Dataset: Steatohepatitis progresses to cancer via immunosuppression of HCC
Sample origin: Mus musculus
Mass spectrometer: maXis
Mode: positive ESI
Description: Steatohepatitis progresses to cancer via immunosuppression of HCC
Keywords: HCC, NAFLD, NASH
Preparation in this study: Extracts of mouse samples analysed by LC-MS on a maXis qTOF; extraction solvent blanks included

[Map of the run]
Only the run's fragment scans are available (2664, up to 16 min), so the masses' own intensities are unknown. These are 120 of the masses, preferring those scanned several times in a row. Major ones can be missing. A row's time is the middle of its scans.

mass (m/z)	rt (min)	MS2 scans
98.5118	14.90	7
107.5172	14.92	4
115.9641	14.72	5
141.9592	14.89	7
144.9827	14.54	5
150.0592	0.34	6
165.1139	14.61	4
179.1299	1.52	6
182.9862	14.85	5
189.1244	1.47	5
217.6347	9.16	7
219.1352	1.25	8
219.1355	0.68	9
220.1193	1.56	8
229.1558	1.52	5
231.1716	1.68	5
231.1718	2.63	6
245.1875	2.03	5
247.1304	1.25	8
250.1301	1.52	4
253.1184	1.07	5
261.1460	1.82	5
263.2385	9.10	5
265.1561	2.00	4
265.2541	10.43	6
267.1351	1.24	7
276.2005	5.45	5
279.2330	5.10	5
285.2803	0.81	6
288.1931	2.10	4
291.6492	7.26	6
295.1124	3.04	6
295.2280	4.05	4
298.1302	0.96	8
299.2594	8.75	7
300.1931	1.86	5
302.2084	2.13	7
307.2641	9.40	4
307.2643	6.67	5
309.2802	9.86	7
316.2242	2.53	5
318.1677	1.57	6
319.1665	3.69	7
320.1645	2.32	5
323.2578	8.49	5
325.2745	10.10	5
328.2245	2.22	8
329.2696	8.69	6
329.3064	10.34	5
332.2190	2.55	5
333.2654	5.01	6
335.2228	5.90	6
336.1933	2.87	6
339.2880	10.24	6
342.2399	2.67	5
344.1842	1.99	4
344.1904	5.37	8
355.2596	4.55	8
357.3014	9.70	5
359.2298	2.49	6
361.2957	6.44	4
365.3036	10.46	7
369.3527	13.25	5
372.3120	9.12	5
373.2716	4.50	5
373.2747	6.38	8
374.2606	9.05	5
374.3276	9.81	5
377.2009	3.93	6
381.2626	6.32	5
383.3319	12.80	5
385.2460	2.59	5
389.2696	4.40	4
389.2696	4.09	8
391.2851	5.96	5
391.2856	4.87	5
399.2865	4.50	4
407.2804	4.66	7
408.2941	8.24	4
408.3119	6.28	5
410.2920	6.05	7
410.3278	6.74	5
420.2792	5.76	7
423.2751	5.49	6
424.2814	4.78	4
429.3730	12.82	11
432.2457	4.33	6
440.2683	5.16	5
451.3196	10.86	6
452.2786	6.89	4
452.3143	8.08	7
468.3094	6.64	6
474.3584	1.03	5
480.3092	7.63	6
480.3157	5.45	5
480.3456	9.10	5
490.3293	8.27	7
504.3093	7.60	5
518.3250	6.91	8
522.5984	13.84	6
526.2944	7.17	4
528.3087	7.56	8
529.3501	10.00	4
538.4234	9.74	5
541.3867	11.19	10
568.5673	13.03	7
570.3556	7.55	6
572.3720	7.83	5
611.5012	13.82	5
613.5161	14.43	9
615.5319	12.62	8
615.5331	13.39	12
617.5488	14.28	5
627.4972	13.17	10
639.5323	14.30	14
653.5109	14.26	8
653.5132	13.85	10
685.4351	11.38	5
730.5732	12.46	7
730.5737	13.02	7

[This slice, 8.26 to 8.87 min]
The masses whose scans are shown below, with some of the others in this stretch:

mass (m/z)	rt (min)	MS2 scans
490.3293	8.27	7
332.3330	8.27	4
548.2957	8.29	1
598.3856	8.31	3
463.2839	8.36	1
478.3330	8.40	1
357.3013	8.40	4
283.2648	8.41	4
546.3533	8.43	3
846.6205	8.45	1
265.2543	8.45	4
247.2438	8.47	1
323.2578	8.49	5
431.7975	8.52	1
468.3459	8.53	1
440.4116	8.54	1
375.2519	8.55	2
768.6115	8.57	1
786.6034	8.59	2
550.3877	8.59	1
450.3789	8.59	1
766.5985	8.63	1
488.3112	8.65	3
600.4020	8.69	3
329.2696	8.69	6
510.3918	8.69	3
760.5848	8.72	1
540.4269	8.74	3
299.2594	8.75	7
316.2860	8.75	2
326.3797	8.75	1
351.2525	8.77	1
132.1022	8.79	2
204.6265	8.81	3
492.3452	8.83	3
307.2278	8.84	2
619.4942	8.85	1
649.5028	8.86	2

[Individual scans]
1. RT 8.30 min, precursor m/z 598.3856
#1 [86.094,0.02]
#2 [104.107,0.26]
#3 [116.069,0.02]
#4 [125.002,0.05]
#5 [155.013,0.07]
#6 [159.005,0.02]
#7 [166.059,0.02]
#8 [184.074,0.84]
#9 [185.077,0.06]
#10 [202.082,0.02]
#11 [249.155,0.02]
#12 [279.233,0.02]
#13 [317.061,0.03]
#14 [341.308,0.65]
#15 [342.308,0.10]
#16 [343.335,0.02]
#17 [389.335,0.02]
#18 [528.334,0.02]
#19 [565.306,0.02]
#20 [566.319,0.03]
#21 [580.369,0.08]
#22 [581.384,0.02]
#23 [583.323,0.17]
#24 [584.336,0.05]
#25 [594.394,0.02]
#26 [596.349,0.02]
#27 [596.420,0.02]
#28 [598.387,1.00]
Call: [M+H]+ of LPC 24:5, C32H56NO7P (rule-based lipid annotation).
Peak assignments:
- 104.107 C5H14NO+
- 125.002 C2H6O4P+
- 184.074 C5H15NO4P+
- 598.387 C32H57NO7P+ (precursor)

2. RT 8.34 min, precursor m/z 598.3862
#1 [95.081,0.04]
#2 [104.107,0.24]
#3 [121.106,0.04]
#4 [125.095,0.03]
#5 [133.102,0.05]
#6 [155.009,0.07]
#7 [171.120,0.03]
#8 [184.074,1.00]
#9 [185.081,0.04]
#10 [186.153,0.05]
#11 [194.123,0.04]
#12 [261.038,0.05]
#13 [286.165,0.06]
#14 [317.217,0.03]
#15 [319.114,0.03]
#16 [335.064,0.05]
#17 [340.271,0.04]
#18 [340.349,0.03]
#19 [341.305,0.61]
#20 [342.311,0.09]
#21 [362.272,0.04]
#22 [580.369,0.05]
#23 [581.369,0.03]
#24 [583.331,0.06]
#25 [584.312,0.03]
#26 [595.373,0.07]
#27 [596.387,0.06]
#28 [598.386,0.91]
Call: Fragments are those of a lysophosphatidylcholine. Mass fits LPC 24:5, C32H56NO7P, as [M+H]+. Double-bond position and branching are not determined.
Peak assignments:
- 104.107 C5H14NO+
- 133.102 C10H13+
- 184.074 C5H15NO4P+
- 341.305 C21H41O3+
- 598.386 C32H57NO7P+ (precursor)

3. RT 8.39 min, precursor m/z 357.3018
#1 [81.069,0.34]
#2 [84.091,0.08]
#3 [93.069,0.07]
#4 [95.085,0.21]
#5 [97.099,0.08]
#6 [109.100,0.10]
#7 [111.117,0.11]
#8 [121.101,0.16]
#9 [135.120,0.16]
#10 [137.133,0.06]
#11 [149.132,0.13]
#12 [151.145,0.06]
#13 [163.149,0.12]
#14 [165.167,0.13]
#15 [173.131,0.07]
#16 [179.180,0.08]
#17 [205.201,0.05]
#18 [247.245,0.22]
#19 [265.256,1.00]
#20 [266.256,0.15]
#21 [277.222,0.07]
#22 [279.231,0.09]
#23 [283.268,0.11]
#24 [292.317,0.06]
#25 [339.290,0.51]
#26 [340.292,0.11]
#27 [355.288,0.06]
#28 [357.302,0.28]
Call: [M+H]+ of C21H40O4. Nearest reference: MG 18:1; the fit is partial. (monoacylglycerol).
Peak assignments:
- 81.069 C6H9+
- 93.069 C7H9+
- 95.085 C7H11+
- 111.117 C8H15+
- 121.101 C9H13+
- 137.133 C10H17+
- 149.132 C11H17+
- 163.149 C12H19+
- 179.180 C13H23+ (loss of C8H18O4)
- 247.245 C18H31+
- 265.256 C18H33O+ (loss of C3H8O3)
- 339.290 C21H39O3+ (loss of H2O)
- 357.302 C21H41O4+ (precursor)

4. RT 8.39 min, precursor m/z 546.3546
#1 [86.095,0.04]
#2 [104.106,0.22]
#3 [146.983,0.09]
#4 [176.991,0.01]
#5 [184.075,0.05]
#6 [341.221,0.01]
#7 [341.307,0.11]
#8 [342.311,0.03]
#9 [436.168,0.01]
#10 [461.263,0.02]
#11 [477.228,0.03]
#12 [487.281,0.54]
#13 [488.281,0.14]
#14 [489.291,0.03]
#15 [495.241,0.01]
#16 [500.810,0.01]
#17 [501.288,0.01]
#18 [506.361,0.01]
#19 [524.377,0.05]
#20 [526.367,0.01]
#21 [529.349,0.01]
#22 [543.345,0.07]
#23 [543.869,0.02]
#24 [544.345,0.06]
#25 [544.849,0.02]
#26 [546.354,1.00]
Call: [M+Na]+ of C26H54NO7P. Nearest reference: LPC 18:0; the fit is partial. Branching and the place of the chain on the backbone are not determined. Belongs to lysophosphatidylcholine.
Peak assignments:
- 86.095 C5H12N+
- 104.106 C5H14NO+
- 341.307 C21H41O3+
- 487.281 C23H45NaO7P+ (loss of C3H9N)
- 546.354 C26H54NNaO7P+ (precursor)

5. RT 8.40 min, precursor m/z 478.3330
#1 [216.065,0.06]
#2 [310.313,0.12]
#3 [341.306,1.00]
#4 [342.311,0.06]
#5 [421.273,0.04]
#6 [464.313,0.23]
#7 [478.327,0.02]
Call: Best ion formula, uncertain: C24H49NO6P+. Likely class: Glycerophospholipids.
Peak assignments:
- 310.313 C20H40NO+ (loss of C4H9O5P)
- 341.306 C21H41O3+ (loss of C3H8NO3P)
- 421.273 C21H42O6P+ (loss of C3H7N)
- 464.313 C23H47NO6P+ (loss of CH2)
- 478.327 C24H49NO6P+ (precursor)
Possible structures for C24H50NO7P [M+H-H2O]+ (probability):
- CCCCCCCCCCCCCCCCCC(=O)OCC(O)COP(=O)(O)OCCNC, p=0.25
- not listed, p=0.75

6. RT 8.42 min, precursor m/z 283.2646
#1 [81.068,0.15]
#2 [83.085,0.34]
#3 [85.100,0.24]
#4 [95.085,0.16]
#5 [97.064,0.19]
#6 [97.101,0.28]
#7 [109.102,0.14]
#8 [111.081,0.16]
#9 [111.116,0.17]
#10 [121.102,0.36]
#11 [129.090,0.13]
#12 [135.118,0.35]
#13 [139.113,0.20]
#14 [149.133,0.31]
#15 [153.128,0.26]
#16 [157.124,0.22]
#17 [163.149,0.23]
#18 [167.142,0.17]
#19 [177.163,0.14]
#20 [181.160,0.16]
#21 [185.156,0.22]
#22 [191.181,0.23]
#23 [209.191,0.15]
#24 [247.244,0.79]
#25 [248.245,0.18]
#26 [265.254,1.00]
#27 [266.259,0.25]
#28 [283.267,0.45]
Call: Ion formula C18H35O2+; adduct and structure open.
Peak assignments:
- 83.085 C6H11+
- 95.085 C7H11+ (loss of C11H24O2)
- 97.064 C6H9O+ (loss of C12H26O)
- 97.101 C7H13+ (loss of C11H22O2)
- 109.102 C8H13+ (loss of C10H22O2)
- 111.081 C7H11O+ (loss of C11H24O)
- 111.116 C8H15+ (loss of C10H20O2)
- 121.102 C9H13+
- 129.090 C7H13O2+ (loss of C11H22)
- 135.118 C10H15+
- 139.113 C9H15O+ (loss of C9H20O)
- 149.133 C11H17+
- 153.128 C10H17O+ (loss of C8H18O)
- 157.124 C9H17O2+ (loss of C9H18)
- 167.142 C11H19O+ (loss of C7H16O)
- 181.160 C12H21O+ (loss of C6H14O)
- 185.156 C11H21O2+ (loss of C7H14)
- 209.191 C14H25O+ (loss of C4H10O)
- 247.244 C18H31+ (loss of 2 H2O)
- 265.254 C18H33O+ (loss of H2O)
- 283.267 C18H35O2+ (precursor)

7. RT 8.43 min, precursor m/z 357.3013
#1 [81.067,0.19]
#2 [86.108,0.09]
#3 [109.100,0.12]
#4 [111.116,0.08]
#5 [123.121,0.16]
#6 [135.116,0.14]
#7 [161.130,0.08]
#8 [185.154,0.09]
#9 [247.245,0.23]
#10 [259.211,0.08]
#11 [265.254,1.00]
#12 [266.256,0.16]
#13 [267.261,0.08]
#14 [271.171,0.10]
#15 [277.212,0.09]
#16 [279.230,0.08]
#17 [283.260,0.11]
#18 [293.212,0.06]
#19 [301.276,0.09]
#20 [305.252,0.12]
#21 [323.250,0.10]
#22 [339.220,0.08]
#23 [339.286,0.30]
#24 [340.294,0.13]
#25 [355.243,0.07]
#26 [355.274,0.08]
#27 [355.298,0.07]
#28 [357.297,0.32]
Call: Ion formula C21H41O4+; adduct and structure open.
Peak assignments:
- 109.100 C8H13+
- 111.116 C8H15+
- 135.116 C10H15+
- 185.154 C11H21O2+ (loss of C10H20O2)
- 247.245 C18H31+
- 265.254 C18H33O+ (loss of C3H8O3)
- 301.276 C18H37O3+ (loss of C3H4O)
- 357.297 C21H41O4+ (precursor)

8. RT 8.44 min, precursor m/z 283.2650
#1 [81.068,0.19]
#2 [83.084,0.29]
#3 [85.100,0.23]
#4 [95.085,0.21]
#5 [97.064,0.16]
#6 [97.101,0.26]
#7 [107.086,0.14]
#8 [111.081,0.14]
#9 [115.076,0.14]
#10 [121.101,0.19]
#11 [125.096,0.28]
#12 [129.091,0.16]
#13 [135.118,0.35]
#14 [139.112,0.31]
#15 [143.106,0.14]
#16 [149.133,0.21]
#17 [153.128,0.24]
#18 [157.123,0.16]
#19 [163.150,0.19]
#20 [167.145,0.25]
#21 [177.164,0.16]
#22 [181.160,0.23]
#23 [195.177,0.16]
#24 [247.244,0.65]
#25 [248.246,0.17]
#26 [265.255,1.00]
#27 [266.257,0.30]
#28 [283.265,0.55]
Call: Ion formula C18H35O2+; adduct and structure open.
Peak assignments:
- 83.084 C6H11+
- 85.100 C6H13+ (loss of C12H22O2)
- 95.085 C7H11+ (loss of C11H24O2)
- 97.064 C6H9O+ (loss of C12H26O)
- 97.101 C7H13+ (loss of C11H22O2)
- 107.086 C8H11+
- 111.081 C7H11O+ (loss of C11H24O)
- 115.076 C6H11O2+ (loss of C12H24)
- 121.101 C9H13+
- 125.096 C8H13O+ (loss of C10H22O)
- 129.091 C7H13O2+ (loss of C11H22)
- 135.118 C10H15+
- 139.112 C9H15O+ (loss of C9H20O)
- 143.106 C8H15O2+ (loss of C10H20)
- 149.133 C11H17+
- 153.128 C10H17O+ (loss of C8H18O)
- 157.123 C9H17O2+ (loss of C9H18)
- 167.145 C11H19O+ (loss of C7H16O)
- 181.160 C12H21O+ (loss of C6H14O)
- 247.244 C18H31+ (loss of 2 H2O)
- 265.255 C18H33O+ (loss of H2O)
- 283.265 C18H35O2+ (precursor)

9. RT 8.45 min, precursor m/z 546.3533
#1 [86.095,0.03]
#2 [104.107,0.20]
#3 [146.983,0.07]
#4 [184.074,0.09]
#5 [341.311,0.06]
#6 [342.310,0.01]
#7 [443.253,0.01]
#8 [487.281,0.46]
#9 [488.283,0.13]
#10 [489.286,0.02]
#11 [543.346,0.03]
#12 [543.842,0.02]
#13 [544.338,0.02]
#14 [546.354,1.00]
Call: C26H54NO7P, seen as [M+Na]+: LPC 18:0. Belongs to lysophosphatidylcholine.
Peak assignments:
- 86.095 C5H12N+
- 104.107 C5H14NO+
- 487.281 C23H45NaO7P+ (loss of C3H9N)
- 546.354 C26H54NNaO7P+ (precursor)

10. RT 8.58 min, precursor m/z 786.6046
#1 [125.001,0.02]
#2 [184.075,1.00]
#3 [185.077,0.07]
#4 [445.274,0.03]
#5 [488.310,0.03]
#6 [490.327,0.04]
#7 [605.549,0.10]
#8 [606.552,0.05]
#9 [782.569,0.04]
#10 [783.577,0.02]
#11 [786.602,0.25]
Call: PC 36:2, C44H84NO8P, [M+H]+; phosphatidylcholine by its class-specific fragments.
Peak assignments:
- 490.327 C25H49NO6P+
- 786.602 C44H85NO8P+ (precursor)

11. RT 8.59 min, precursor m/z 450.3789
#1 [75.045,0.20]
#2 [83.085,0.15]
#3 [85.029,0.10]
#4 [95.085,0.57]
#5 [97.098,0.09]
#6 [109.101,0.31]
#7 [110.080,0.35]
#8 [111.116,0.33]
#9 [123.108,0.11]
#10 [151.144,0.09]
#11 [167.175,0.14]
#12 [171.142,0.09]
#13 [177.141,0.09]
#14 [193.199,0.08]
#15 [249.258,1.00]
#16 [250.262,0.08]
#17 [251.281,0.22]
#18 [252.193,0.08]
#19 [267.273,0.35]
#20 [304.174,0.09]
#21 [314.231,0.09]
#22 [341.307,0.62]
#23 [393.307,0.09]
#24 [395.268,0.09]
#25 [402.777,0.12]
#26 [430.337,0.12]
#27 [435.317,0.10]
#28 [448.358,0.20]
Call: By mass alone: 111.116 C8H15+, 85.029 C4H5O2+, 83.085 C6H11+, 75.045 C3H7O2+. Candidate ion formulas, none certain: C24H52NO6+ 0.14.

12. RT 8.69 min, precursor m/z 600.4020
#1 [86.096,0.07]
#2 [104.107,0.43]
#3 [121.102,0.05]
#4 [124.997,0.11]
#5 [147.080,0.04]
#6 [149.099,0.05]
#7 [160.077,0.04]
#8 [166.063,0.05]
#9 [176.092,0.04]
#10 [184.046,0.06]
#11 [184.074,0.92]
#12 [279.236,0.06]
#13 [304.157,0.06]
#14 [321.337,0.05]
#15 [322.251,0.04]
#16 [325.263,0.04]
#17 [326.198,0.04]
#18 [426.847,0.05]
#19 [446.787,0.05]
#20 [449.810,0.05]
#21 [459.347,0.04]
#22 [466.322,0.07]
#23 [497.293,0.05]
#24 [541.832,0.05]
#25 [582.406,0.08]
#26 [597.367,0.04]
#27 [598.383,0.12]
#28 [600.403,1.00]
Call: [M+H]+ of LPC 24:4, C32H58NO7P (rule-based lipid annotation).
Peak assignments:
- 86.096 C5H12N+
- 104.107 C5H14NO+
- 121.102 C9H13+
- 147.080 C10H11O+
- 160.077 C10H10NO+
- 166.063 C5H13NO3P+
- 176.092 C7H14NO4+
- 184.074 C5H15NO4P+
- 304.157 C17H22NO4+
- 322.251 C16H37NO3P+
- 459.347 C29H47O4+
- 600.403 C32H59NO7P+ (precursor)

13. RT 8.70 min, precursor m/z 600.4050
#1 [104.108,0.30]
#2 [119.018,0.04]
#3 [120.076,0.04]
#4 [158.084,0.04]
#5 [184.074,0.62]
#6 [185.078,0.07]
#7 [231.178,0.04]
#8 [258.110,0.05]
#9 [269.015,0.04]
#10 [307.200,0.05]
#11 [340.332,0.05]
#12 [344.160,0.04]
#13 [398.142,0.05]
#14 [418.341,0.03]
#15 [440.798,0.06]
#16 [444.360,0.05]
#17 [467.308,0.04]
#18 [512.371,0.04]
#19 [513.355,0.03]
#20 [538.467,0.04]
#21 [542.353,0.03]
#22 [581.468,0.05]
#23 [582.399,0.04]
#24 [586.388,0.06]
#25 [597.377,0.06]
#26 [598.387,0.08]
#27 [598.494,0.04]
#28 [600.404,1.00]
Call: LPC 24:4, C32H58NO7P, [M+H]+; lysophosphatidylcholine by its class-specific fragments. The chain is known only by its carbons and double bonds.
Peak assignments:
- 104.108 C5H14NO+
- 184.074 C5H15NO4P+
- 258.110 C8H21NO6P+
- 344.160 C16H27NO5P+
- 444.360 C25H51NO3P+ (loss of C7H8O4)
- 586.388 C31H57NO7P+ (loss of CH2)
- 600.404 C32H59NO7P+ (precursor)

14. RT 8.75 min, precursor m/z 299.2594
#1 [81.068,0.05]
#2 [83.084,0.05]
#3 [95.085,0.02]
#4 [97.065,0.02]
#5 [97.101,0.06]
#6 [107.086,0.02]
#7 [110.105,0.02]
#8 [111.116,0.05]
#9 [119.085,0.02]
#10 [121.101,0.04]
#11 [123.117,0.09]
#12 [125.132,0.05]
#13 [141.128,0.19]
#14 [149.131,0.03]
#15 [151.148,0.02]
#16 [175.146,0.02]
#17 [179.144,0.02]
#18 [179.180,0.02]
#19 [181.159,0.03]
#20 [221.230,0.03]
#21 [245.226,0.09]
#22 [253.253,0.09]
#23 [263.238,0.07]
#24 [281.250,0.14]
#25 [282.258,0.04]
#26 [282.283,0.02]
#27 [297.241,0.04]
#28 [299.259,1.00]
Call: Ion formula C18H35O3+; adduct and structure open.
Peak assignments:
- 95.085 C7H11+
- 97.065 C6H9O+
- 97.101 C7H13+
- 107.086 C8H11+
- 111.116 C8H15+ (loss of C10H20O3)
- 119.085 C9H11+
- 121.101 C9H13+
- 123.117 C9H15+ (loss of C9H20O3)
- 125.132 C9H17+ (loss of C9H18O3)
- 141.128 C9H17O+ (loss of C9H18O2)
- 151.148 C11H19+ (loss of C7H16O3)
- 179.180 C13H23+ (loss of C5H12O3)
- 181.159 C12H21O+ (loss of C6H14O2)
- 245.226 C18H29+ (loss of 3 H2O)
- 253.253 C17H33O+ (loss of CH2O2)
- 263.238 C18H31O+ (loss of 2 H2O)
- 281.250 C18H33O2+ (loss of H2O)
- 299.259 C18H35O3+ (precursor)

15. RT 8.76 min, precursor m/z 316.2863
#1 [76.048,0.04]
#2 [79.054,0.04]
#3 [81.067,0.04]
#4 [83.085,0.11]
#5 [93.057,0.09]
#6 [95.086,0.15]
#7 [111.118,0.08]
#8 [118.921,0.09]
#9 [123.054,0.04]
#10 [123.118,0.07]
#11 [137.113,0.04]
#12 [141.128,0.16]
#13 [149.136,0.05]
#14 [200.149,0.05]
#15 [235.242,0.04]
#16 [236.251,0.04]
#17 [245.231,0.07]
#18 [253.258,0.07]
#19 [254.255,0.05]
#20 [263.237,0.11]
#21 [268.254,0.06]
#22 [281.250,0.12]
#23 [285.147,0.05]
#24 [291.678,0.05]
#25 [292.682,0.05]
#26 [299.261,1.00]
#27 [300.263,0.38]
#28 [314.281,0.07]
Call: Ion C18H38NO3+, likely [M+NH4]+ of C18H34O3; structure open. Likely class: Fatty Acyls.
Peak assignments:
- 83.085 C6H11+
- 95.086 C7H11+
- 111.118 C8H15+
- 123.118 C9H15+
- 141.128 C9H17O+ (loss of C9H21NO2)
- 235.242 C17H31+
- 263.237 C18H31O+ (loss of 2 H2O + NH3)
- 281.250 C18H33O2+ (loss of H2O + NH3)
- 299.261 C18H35O3+ (loss of NH3)
Possible structures for C18H34O3 [M+NH4]+ (probability):
- 10-Oxooctadecanoic acid, CCCCCCCCC(=O)CCCCCCCCC(=O)O, p=0.28
- FA 18:1+1O, CCCCCCCCC1OC1CCCCCCCC(=O)O, p=0.05
- not listed, p=0.67

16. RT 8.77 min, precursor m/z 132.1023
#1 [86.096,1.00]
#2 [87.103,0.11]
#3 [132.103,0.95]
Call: Ion C6H14NO2+, likely [M+H]+ of C6H13NO2; structure open. Likely class: Carboxylic acids and derivatives.
Peak assignments:
- 86.096 C5H12N+ (loss of CH2O2)
- 132.103 C6H14NO2+ (precursor)
Possible structures for C6H13NO2 [M+H]+ (probability):
- Leucine, CC(C)CC(N)C(=O)O, p=0.28
- Isoleucine, CCC(C)C(N)C(=O)O, p=0.08
- not listed, p=0.64

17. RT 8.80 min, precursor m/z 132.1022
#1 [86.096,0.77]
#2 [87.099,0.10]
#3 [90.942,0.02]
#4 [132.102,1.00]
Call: Ion C6H14NO2+, likely [M+H]+ of C6H13NO2; structure open. Likely class: Carboxylic acids and derivatives.
Peak assignments:
- 86.096 C5H12N+ (loss of CH2O2)
- 132.102 C6H14NO2+ (precursor)
Possible structures for C6H13NO2 [M+H]+ (probability):
- 2-(propylamino)propanoic acid, CCCNC(C)C(=O)O, p=0.07
- Leucine, CC(C)CC(N)C(=O)O, p=0.07
- not listed, p=0.86

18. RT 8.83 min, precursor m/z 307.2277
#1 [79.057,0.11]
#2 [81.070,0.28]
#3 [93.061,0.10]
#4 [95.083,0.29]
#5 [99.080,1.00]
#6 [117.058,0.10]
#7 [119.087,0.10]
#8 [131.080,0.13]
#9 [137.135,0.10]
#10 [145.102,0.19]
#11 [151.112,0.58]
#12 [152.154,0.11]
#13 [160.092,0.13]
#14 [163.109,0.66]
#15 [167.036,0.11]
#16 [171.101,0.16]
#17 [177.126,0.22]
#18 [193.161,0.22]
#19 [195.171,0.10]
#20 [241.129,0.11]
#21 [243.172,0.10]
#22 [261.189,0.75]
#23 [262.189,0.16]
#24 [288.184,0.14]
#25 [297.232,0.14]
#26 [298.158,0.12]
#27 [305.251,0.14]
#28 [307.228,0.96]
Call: Best ion formula, uncertain: C19H31O3+.

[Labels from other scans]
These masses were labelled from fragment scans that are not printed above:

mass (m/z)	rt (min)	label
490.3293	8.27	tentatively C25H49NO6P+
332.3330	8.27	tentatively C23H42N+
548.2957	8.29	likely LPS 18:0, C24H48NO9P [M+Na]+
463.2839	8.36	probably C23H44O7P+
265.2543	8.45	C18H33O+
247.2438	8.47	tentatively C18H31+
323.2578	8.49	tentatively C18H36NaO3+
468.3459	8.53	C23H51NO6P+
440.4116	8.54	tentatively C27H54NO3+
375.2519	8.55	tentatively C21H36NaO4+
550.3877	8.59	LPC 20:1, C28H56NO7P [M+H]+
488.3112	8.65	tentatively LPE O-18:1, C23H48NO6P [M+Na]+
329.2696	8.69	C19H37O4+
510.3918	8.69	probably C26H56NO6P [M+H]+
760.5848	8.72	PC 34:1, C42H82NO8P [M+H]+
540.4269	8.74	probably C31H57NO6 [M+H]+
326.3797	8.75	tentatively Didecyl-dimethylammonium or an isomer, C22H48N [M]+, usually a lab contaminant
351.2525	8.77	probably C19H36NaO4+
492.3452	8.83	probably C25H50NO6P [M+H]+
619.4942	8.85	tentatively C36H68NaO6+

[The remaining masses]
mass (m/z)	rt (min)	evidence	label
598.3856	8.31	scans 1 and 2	LPC 24:5, C32H56NO7P [M+H]+
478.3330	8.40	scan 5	tentatively C24H49NO6P+
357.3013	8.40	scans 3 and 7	tentatively MG 18:1 or an isomer, C21H40O4 [M+H]+
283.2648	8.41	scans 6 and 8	C18H35O2+
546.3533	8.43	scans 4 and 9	putatively LPC 18:0, C26H54NO7P [M+Na]+
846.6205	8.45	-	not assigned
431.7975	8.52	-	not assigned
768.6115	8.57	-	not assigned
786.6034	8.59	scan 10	PC 36:2, C44H84NO8P [M+H]+
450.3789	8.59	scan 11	not assigned
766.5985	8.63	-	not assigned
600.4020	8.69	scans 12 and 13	LPC 24:4, C32H58NO7P [M+H]+
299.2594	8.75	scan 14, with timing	probably [M+H]+ of the molecule that gives 316.2860 (C18H34O3)
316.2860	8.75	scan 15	probably C18H34O3 [M+NH4]+
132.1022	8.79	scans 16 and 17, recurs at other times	probably C6H13NO2 [M+H]+ (perhaps background, or a peak's tail)
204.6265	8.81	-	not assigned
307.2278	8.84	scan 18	tentatively C19H31O3+
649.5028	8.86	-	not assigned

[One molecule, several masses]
- At 8.75 min, 2 masses probably come from one molecule, C18H34O3: 316.2860 [M+NH4]+ and 299.2594 [M+H]+.